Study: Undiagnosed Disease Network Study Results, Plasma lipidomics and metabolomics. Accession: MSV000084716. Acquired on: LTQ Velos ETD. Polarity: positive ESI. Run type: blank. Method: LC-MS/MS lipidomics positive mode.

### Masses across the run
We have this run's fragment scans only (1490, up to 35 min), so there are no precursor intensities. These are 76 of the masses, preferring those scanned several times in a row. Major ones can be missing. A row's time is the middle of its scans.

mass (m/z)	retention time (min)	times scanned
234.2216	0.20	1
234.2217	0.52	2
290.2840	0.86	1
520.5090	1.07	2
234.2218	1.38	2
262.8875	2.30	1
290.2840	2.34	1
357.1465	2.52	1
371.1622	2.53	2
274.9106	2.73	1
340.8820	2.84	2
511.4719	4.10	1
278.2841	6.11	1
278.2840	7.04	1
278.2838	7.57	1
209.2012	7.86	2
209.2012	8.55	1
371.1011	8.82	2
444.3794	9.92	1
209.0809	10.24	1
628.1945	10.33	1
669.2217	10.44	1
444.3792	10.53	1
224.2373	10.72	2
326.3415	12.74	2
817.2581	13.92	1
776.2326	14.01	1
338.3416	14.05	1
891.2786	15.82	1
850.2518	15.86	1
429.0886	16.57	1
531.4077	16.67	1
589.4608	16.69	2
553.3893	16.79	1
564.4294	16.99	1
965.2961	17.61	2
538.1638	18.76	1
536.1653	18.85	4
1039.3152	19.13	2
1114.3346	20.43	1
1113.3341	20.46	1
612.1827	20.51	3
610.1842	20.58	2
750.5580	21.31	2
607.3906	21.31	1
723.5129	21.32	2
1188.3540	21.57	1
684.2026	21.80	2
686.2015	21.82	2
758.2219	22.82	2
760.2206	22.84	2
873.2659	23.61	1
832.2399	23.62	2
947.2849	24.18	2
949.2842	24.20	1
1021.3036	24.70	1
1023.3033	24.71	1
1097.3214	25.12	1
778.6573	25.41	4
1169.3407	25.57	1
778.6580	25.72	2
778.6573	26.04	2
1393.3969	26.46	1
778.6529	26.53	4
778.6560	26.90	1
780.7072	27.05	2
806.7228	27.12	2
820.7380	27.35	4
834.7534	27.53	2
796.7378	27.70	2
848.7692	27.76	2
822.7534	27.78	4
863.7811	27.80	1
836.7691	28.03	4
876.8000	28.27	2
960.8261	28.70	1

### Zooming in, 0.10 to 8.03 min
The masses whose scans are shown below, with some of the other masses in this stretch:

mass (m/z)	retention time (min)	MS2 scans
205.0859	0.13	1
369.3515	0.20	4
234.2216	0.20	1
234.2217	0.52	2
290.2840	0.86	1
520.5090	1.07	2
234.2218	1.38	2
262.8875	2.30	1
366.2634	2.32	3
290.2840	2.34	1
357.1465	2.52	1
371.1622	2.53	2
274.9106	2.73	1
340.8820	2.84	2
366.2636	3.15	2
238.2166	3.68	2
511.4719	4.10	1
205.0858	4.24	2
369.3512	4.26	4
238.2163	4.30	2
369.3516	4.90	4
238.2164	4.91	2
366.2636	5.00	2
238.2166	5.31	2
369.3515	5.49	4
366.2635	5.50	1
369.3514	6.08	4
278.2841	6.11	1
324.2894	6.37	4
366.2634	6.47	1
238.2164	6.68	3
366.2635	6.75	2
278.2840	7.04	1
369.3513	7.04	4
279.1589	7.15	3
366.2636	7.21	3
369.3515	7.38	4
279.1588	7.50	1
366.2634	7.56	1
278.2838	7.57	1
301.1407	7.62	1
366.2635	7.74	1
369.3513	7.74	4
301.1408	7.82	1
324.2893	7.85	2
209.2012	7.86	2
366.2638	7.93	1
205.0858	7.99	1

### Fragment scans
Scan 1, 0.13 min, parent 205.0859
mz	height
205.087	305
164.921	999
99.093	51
Likely inorganic or metal-containing ion. A better scan would help confirm this.

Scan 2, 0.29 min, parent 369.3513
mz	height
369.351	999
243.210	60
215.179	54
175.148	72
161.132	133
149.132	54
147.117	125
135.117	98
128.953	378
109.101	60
Tentatively Cholesterol, CC(C)CCCC(C)C1CCC2C3CC=C4CC(O)CCC4(C)C3CCC12C (C27H46O, [M+H-H2O]+). Class: Steroids and steroid derivatives.
Assigned peaks: 109.101 C8H13+; 135.117 C10H15+; 147.117 C11H15+; 149.132 C11H17+; 161.132 C12H17+; 175.148 C13H19+ (loss of C14H26); 215.179 C16H23+ (loss of C11H22); 243.210 C18H27+ (loss of C9H18); 369.351 C27H45+ precursor
Candidates for C27H46O [M+H-H2O]+, with the chance of each: 0.59 Cholesterol, CC(C)CCCC(C)C1CCC2C3CC=C4CC(O)CCC4(C)C3CCC12C; 0.41 none of these

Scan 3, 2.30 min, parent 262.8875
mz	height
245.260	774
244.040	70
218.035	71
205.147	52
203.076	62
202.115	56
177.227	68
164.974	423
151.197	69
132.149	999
Likely inorganic or metal-containing ion. A better scan would help confirm this.

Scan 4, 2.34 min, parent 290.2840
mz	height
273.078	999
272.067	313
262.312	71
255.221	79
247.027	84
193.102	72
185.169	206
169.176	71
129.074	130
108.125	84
Best ion formula, uncertain: C20H36N+. Much of the strong signal is not assigned to this ion.

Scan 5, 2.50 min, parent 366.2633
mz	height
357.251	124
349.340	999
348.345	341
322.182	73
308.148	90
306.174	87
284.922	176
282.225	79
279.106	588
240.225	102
Best ion formula, uncertain: C21H36NO4+. A better scan would help confirm this. Much of the strong signal is not assigned to this ion.

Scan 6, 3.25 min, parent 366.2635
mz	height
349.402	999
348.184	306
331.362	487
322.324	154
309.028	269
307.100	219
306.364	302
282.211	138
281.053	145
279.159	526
Best ion formula, uncertain: C21H36NO4+. Much of the strong signal is not assigned to this ion.

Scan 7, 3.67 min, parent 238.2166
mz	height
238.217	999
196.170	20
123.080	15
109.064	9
Ion C15H28NO+, likely [M+H]+ of C15H27NO; structure open.
Assigned peaks: 109.064 C7H9O+ (loss of C8H19N); 123.080 C8H11O+ (loss of C7H17N); 196.170 C12H22NO+ (loss of C3H6); 238.217 C15H28NO+ precursor

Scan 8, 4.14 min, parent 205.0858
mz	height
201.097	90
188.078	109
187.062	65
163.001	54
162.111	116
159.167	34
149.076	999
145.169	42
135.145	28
Best ion formula, uncertain: C12H13O3+. Much of the strong signal is not assigned to this ion.

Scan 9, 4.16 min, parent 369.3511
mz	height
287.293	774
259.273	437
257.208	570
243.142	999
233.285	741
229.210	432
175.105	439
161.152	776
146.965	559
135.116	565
Ion formula C27H45+; adduct and structure open. A better scan would help confirm this. Much of the strong signal is not assigned to this ion.

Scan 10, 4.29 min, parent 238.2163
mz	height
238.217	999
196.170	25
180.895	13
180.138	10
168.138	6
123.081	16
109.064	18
Ion C15H28NO+, likely [M+H]+ of C15H27NO; structure open.
Assigned peaks: 109.064 C7H9O+ (loss of C8H19N); 123.081 C8H11O+ (loss of C7H17N); 168.138 C10H18NO+ (loss of C5H10); 180.138 C11H18NO+ (loss of C4H10); 196.170 C12H22NO+ (loss of C3H6); 238.217 C15H28NO+ precursor

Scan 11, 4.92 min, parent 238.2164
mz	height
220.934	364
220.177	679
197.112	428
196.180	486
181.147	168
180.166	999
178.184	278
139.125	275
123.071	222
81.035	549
Ion formula C15H28NO+; adduct and structure open. A better scan would help confirm this. Much of the strong signal is not assigned to this ion.

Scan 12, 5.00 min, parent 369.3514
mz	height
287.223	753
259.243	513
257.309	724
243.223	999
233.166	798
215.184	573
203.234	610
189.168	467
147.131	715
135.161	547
Ion formula C27H45+; adduct and structure open. A better scan would help confirm this. Much of the strong signal is not assigned to this ion.

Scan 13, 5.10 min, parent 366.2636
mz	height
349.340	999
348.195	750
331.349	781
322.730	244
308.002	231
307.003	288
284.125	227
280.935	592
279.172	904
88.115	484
Best ion formula, uncertain: C21H36NO4+. Much of the strong signal is not assigned to this ion.

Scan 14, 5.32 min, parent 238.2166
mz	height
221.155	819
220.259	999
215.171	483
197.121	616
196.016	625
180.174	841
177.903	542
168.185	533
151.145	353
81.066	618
Ion formula C15H28NO+; adduct and structure open. A better scan would help confirm this. Much of the strong signal is not assigned to this ion.

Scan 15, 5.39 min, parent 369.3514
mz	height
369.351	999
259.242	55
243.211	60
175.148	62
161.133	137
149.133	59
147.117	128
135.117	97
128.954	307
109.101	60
Tentatively Cholesterol, CC(C)CCCC(C)C1CCC2C3CC=C4CC(O)CCC4(C)C3CCC12C (C27H46O, [M+H-H2O]+). Class: Steroids and steroid derivatives.
Assigned peaks: 109.101 C8H13+; 135.117 C10H15+; 147.117 C11H15+; 149.133 C11H17+; 161.133 C12H17+; 175.148 C13H19+ (loss of C14H26); 243.211 C18H27+ (loss of C9H18); 259.242 C19H31+ (loss of C8H14); 369.351 C27H45+ precursor
Candidates for C27H46O [M+H-H2O]+, with the chance of each: 0.59 Cholesterol, CC(C)CCCC(C)C1CCC2C3CC=C4CC(O)CCC4(C)C3CCC12C; 0.41 none of these

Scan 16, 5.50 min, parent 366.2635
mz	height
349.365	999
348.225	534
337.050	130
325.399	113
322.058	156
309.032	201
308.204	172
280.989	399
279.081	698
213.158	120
Best ion formula, uncertain: C21H36NO4+. Much of the strong signal is not assigned to this ion.

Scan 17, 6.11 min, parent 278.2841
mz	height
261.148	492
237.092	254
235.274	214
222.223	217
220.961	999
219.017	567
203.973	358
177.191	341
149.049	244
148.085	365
Best ion formula, uncertain: C19H36N+. Much of the strong signal is not assigned to this ion.

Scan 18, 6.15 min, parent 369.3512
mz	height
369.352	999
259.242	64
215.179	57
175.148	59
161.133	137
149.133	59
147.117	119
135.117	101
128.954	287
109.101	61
Tentatively Cholesterol, CC(C)CCCC(C)C1CCC2C3CC=C4CC(O)CCC4(C)C3CCC12C (C27H46O, [M+H-H2O]+). Class: Steroids and steroid derivatives.
Assigned peaks: 109.101 C8H13+; 135.117 C10H15+; 147.117 C11H15+; 149.133 C11H17+; 161.133 C12H17+; 175.148 C13H19+ (loss of C14H26); 215.179 C16H23+ (loss of C11H22); 259.242 C19H31+ (loss of C8H14); 369.352 C27H45+ precursor
Candidates for C27H46O [M+H-H2O]+, with the chance of each: 0.60 Cholesterol, CC(C)CCCC(C)C1CCC2C3CC=C4CC(O)CCC4(C)C3CCC12C; 0.40 none of these

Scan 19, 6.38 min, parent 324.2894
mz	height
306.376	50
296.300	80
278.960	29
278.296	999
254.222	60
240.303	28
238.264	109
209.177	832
Ion formula C20H38NO2+; adduct and structure open.

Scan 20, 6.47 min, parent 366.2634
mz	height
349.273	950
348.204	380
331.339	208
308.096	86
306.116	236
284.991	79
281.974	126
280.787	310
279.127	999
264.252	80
Best ion formula, uncertain: C21H36NO4+. Much of the strong signal is not assigned to this ion.

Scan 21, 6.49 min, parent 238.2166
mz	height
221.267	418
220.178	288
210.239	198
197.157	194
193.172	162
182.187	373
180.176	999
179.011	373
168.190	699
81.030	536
Best ion formula, uncertain: C15H28NO+. Much of the strong signal is not assigned to this ion.

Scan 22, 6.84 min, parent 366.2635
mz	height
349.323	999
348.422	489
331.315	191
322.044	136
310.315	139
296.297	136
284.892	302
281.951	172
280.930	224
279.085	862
Best ion formula, uncertain: C21H36NO4+. Much of the strong signal is not assigned to this ion.

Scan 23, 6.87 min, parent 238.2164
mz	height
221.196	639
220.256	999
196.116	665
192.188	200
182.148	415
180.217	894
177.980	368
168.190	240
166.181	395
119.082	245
Best ion formula, uncertain: C15H28NO+. This ion alone may not settle the call. Much of the strong signal is not assigned to this ion.

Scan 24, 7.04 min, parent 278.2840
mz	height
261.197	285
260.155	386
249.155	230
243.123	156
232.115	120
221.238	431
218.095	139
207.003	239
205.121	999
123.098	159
Best ion formula, uncertain: C19H36N+. Much of the strong signal is not assigned to this ion.

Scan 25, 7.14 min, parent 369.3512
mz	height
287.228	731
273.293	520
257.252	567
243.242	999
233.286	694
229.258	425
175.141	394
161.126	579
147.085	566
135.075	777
Ion formula C27H45+; adduct and structure open. A better scan would help confirm this. Much of the strong signal is not assigned to this ion.

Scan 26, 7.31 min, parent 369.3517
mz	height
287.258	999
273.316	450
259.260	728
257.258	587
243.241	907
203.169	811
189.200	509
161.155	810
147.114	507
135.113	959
Ion formula C27H45+; adduct and structure open. A better scan would help confirm this. Much of the strong signal is not assigned to this ion.

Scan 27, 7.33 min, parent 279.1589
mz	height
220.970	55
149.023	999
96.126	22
Ion C16H23O4+, likely [M+H]+ of C16H22O4; structure open. Class: Benzene and substituted derivatives.
Assigned peaks: 149.023 C8H5O3+ (loss of C8H18O)

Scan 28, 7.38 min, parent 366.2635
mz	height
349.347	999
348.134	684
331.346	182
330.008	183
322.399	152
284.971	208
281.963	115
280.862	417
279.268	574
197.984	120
Best ion formula, uncertain: C21H36NO4+. Much of the strong signal is not assigned to this ion.

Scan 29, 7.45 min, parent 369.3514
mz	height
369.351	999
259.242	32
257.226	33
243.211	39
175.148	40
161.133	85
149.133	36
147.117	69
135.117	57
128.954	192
Tentatively Cholesterol, CC(C)CCCC(C)C1CCC2C3CC=C4CC(O)CCC4(C)C3CCC12C (C27H46O, [M+H-H2O]+). Class: Steroids and steroid derivatives.
Assigned peaks: 135.117 C10H15+; 147.117 C11H15+; 149.133 C11H17+; 161.133 C12H17+; 175.148 C13H19+ (loss of C14H26); 243.211 C18H27+ (loss of C9H18); 257.226 C19H29+ (loss of C8H16); 259.242 C19H31+ (loss of C8H14); 369.351 C27H45+ precursor
Candidates for C27H46O [M+H-H2O]+, with the chance of each: 0.59 Cholesterol, CC(C)CCCC(C)C1CCC2C3CC=C4CC(O)CCC4(C)C3CCC12C; 0.41 none of these

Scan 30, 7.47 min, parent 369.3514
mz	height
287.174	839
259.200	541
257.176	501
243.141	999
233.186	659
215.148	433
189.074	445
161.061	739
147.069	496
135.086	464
Ion formula C27H45+; adduct and structure open. A better scan would help confirm this. Much of the strong signal is not assigned to this ion.

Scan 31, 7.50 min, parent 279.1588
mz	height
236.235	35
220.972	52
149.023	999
Ion C16H23O4+, likely [M+H]+ of C16H22O4; structure open. Class: Benzene and substituted derivatives.
Assigned peaks: 149.023 C8H5O3+ (loss of C8H18O)
Candidates for C16H22O4 [M+H]+, with the chance of each: 0.30 Dibutyl phthalate, CCCCOC(=O)c1ccccc1C(=O)OCCCC; 0.08 Diisobutyl phthalate, CC(C)COC(=O)c1ccccc1C(=O)OCC(C)C; 0.07 Octyl hydrogen phthalate, CCCCCCCCOC(=O)c1ccccc1C(=O)O; 0.04 2-Methyl butyl propyl phthalate, CCCOC(=O)c1ccccc1C(=O)OCC(C)CC; 0.51 none of these

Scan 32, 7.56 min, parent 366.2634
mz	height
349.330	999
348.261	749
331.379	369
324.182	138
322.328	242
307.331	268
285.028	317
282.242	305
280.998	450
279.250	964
Best ion formula, uncertain: C21H36NO4+. Much of the strong signal is not assigned to this ion.

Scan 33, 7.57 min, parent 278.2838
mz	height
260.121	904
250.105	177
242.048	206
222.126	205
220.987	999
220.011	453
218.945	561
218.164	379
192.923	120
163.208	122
Best ion formula, uncertain: C19H36N+. Much of the strong signal is not assigned to this ion.

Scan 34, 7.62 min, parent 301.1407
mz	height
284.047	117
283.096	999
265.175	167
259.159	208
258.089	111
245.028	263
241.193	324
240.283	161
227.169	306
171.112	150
Ion formula C16H22NaO4+; adduct and structure open. This ion alone may not settle the call. Much of the strong signal is not assigned to this ion.

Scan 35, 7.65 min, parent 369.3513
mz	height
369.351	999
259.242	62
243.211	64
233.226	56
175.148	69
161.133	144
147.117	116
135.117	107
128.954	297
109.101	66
Tentatively Cholesterol, CC(C)CCCC(C)C1CCC2C3CC=C4CC(O)CCC4(C)C3CCC12C (C27H46O, [M+H-H2O]+). Class: Steroids and steroid derivatives.
Assigned peaks: 109.101 C8H13+; 135.117 C10H15+; 147.117 C11H15+; 161.133 C12H17+; 175.148 C13H19+ (loss of C14H26); 233.226 C17H29+ (loss of C10H16); 243.211 C18H27+ (loss of C9H18); 259.242 C19H31+ (loss of C8H14); 369.351 C27H45+ precursor
Candidates for C27H46O [M+H-H2O]+, with the chance of each: 0.60 Cholesterol, CC(C)CCCC(C)C1CCC2C3CC=C4CC(O)CCC4(C)C3CCC12C; 0.40 none of these

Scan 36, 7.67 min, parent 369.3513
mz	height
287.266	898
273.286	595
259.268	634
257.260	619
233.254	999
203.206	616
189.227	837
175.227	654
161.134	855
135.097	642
Ion formula C27H45+; adduct and structure open. A better scan would help confirm this. Much of the strong signal is not assigned to this ion.

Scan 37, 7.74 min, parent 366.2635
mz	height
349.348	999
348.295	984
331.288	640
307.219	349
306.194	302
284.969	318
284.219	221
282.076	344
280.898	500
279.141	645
Best ion formula, uncertain: C21H36NO4+. Much of the strong signal is not assigned to this ion.

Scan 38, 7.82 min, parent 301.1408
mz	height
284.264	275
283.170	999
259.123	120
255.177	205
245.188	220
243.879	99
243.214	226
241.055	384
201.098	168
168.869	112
Ion formula C16H22NaO4+; adduct and structure open. This ion alone may not settle the call. Much of the strong signal is not assigned to this ion.

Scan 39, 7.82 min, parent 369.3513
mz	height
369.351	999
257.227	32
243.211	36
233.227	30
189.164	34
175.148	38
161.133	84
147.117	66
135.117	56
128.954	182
Tentatively Cholesterol, CC(C)CCCC(C)C1CCC2C3CC=C4CC(O)CCC4(C)C3CCC12C (C27H46O, [M+H-H2O]+). Class: Steroids and steroid derivatives.
Assigned peaks: 135.117 C10H15+; 147.117 C11H15+; 161.133 C12H17+; 175.148 C13H19+ (loss of C14H26); 189.164 C14H21+ (loss of C13H24); 233.227 C17H29+ (loss of C10H16); 243.211 C18H27+ (loss of C9H18); 257.227 C19H29+ (loss of C8H16); 369.351 C27H45+ precursor
Candidates for C27H46O [M+H-H2O]+, with the chance of each: 0.59 Cholesterol, CC(C)CCCC(C)C1CCC2C3CC=C4CC(O)CCC4(C)C3CCC12C; 0.41 none of these

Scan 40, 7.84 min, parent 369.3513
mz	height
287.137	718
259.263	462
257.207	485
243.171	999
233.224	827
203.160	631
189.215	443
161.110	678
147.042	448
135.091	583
Ion formula C27H45+; adduct and structure open. A better scan would help confirm this. Much of the strong signal is not assigned to this ion.

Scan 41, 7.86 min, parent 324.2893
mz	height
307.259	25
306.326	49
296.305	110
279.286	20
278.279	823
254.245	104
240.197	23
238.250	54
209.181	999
Best ion formula, uncertain: C20H38NO2+. A better scan would help confirm this. Much of the strong signal is not assigned to this ion.

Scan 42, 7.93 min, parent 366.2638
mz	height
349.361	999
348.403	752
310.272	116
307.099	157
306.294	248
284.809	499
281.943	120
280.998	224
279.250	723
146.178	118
Best ion formula, uncertain: C21H36NO4+. Much of the strong signal is not assigned to this ion.

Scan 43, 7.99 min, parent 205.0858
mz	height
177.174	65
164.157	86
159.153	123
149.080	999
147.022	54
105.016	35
Best ion formula, uncertain: C12H13O3+. A better scan would help confirm this. Much of the strong signal is not assigned to this ion.

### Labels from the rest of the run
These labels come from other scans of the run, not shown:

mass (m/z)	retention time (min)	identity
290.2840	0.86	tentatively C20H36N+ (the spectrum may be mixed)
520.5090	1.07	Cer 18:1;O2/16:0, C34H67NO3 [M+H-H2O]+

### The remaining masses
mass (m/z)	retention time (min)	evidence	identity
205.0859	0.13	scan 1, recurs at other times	probably an inorganic or metal-containing ion (perhaps background, or a peak's tail)
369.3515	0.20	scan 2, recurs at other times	tentatively Cholesterol, C27H46O [M+H-H2O]+ (perhaps background, or a peak's tail)
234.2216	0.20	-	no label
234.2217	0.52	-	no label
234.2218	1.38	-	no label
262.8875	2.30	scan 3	probably an inorganic or metal-containing ion
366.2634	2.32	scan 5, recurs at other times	tentatively C21H36NO4+ (the spectrum may be mixed) (perhaps background, or a peak's tail)
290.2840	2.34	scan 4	tentatively C20H36N+ (the spectrum may be mixed)
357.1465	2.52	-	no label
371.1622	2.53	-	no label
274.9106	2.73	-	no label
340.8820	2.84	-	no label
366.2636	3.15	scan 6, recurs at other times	tentatively C21H36NO4+ (the spectrum may be mixed) (perhaps background, or a peak's tail)
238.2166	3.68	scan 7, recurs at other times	probably C15H27NO [M+H]+ (perhaps background, or a peak's tail)
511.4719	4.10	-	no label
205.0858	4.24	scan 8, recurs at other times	tentatively C12H13O3+ (the spectrum may be mixed) (perhaps background, or a peak's tail)
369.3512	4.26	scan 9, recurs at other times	probably C27H45+ (the spectrum may be mixed) (perhaps background, or a peak's tail)
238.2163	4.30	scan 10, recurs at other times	probably C15H27NO [M+H]+ (perhaps background, or a peak's tail)
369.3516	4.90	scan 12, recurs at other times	probably C27H45+ (the spectrum may be mixed) (perhaps background, or a peak's tail)
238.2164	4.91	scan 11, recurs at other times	probably C15H28NO+ (the spectrum may be mixed) (perhaps background, or a peak's tail)
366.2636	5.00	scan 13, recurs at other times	tentatively C21H36NO4+ (the spectrum may be mixed) (perhaps background, or a peak's tail)
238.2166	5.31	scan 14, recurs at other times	probably C15H28NO+ (the spectrum may be mixed) (perhaps background, or a peak's tail)
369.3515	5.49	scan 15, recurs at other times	tentatively Cholesterol, C27H46O [M+H-H2O]+ (perhaps background, or a peak's tail)
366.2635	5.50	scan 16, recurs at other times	tentatively C21H36NO4+ (the spectrum may be mixed) (perhaps background, or a peak's tail)
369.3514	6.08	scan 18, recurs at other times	tentatively Cholesterol, C27H46O [M+H-H2O]+ (perhaps background, or a peak's tail)
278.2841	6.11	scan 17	tentatively C19H36N+ (the spectrum may be mixed)
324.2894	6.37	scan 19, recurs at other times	probably C20H38NO2+ (perhaps background, or a peak's tail)
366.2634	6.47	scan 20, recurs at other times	tentatively C21H36NO4+ (the spectrum may be mixed) (perhaps background, or a peak's tail)
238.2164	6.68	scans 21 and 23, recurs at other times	tentatively C15H28NO+ (the spectrum may be mixed) (perhaps background, or a peak's tail)
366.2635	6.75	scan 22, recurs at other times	tentatively C21H36NO4+ (the spectrum may be mixed) (perhaps background, or a peak's tail)
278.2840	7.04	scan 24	tentatively C19H36N+ (the spectrum may be mixed)
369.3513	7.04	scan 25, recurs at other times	probably C27H45+ (the spectrum may be mixed) (perhaps background, or a peak's tail)
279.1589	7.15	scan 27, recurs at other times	probably C16H22O4 [M+H]+ (perhaps background, or a peak's tail)
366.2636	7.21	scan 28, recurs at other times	tentatively C21H36NO4+ (the spectrum may be mixed) (perhaps background, or a peak's tail)
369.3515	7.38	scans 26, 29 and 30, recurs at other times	tentatively Cholesterol, C27H46O [M+H-H2O]+ (perhaps background, or a peak's tail)
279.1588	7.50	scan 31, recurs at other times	probably C16H22O4 [M+H]+ (perhaps background, or a peak's tail)
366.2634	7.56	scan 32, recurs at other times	tentatively C21H36NO4+ (the spectrum may be mixed) (perhaps background, or a peak's tail)
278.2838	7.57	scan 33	tentatively C19H36N+ (the spectrum may be mixed)
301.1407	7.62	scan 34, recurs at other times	probably C16H22NaO4+ (the spectrum may be mixed) (perhaps background, or a peak's tail)
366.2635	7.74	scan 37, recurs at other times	tentatively C21H36NO4+ (the spectrum may be mixed) (perhaps background, or a peak's tail)
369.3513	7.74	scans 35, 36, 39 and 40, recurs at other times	tentatively Cholesterol, C27H46O [M+H-H2O]+ (perhaps background, or a peak's tail)
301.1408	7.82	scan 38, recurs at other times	probably C16H22NaO4+ (the spectrum may be mixed) (perhaps background, or a peak's tail)
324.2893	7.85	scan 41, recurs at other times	tentatively C20H38NO2+ (the spectrum may be mixed) (perhaps background, or a peak's tail)
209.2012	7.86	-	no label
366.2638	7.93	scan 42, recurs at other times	tentatively C21H36NO4+ (the spectrum may be mixed) (perhaps background, or a peak's tail)
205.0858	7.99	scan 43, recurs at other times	tentatively C12H13O3+ (the spectrum may be mixed) (perhaps background, or a peak's tail)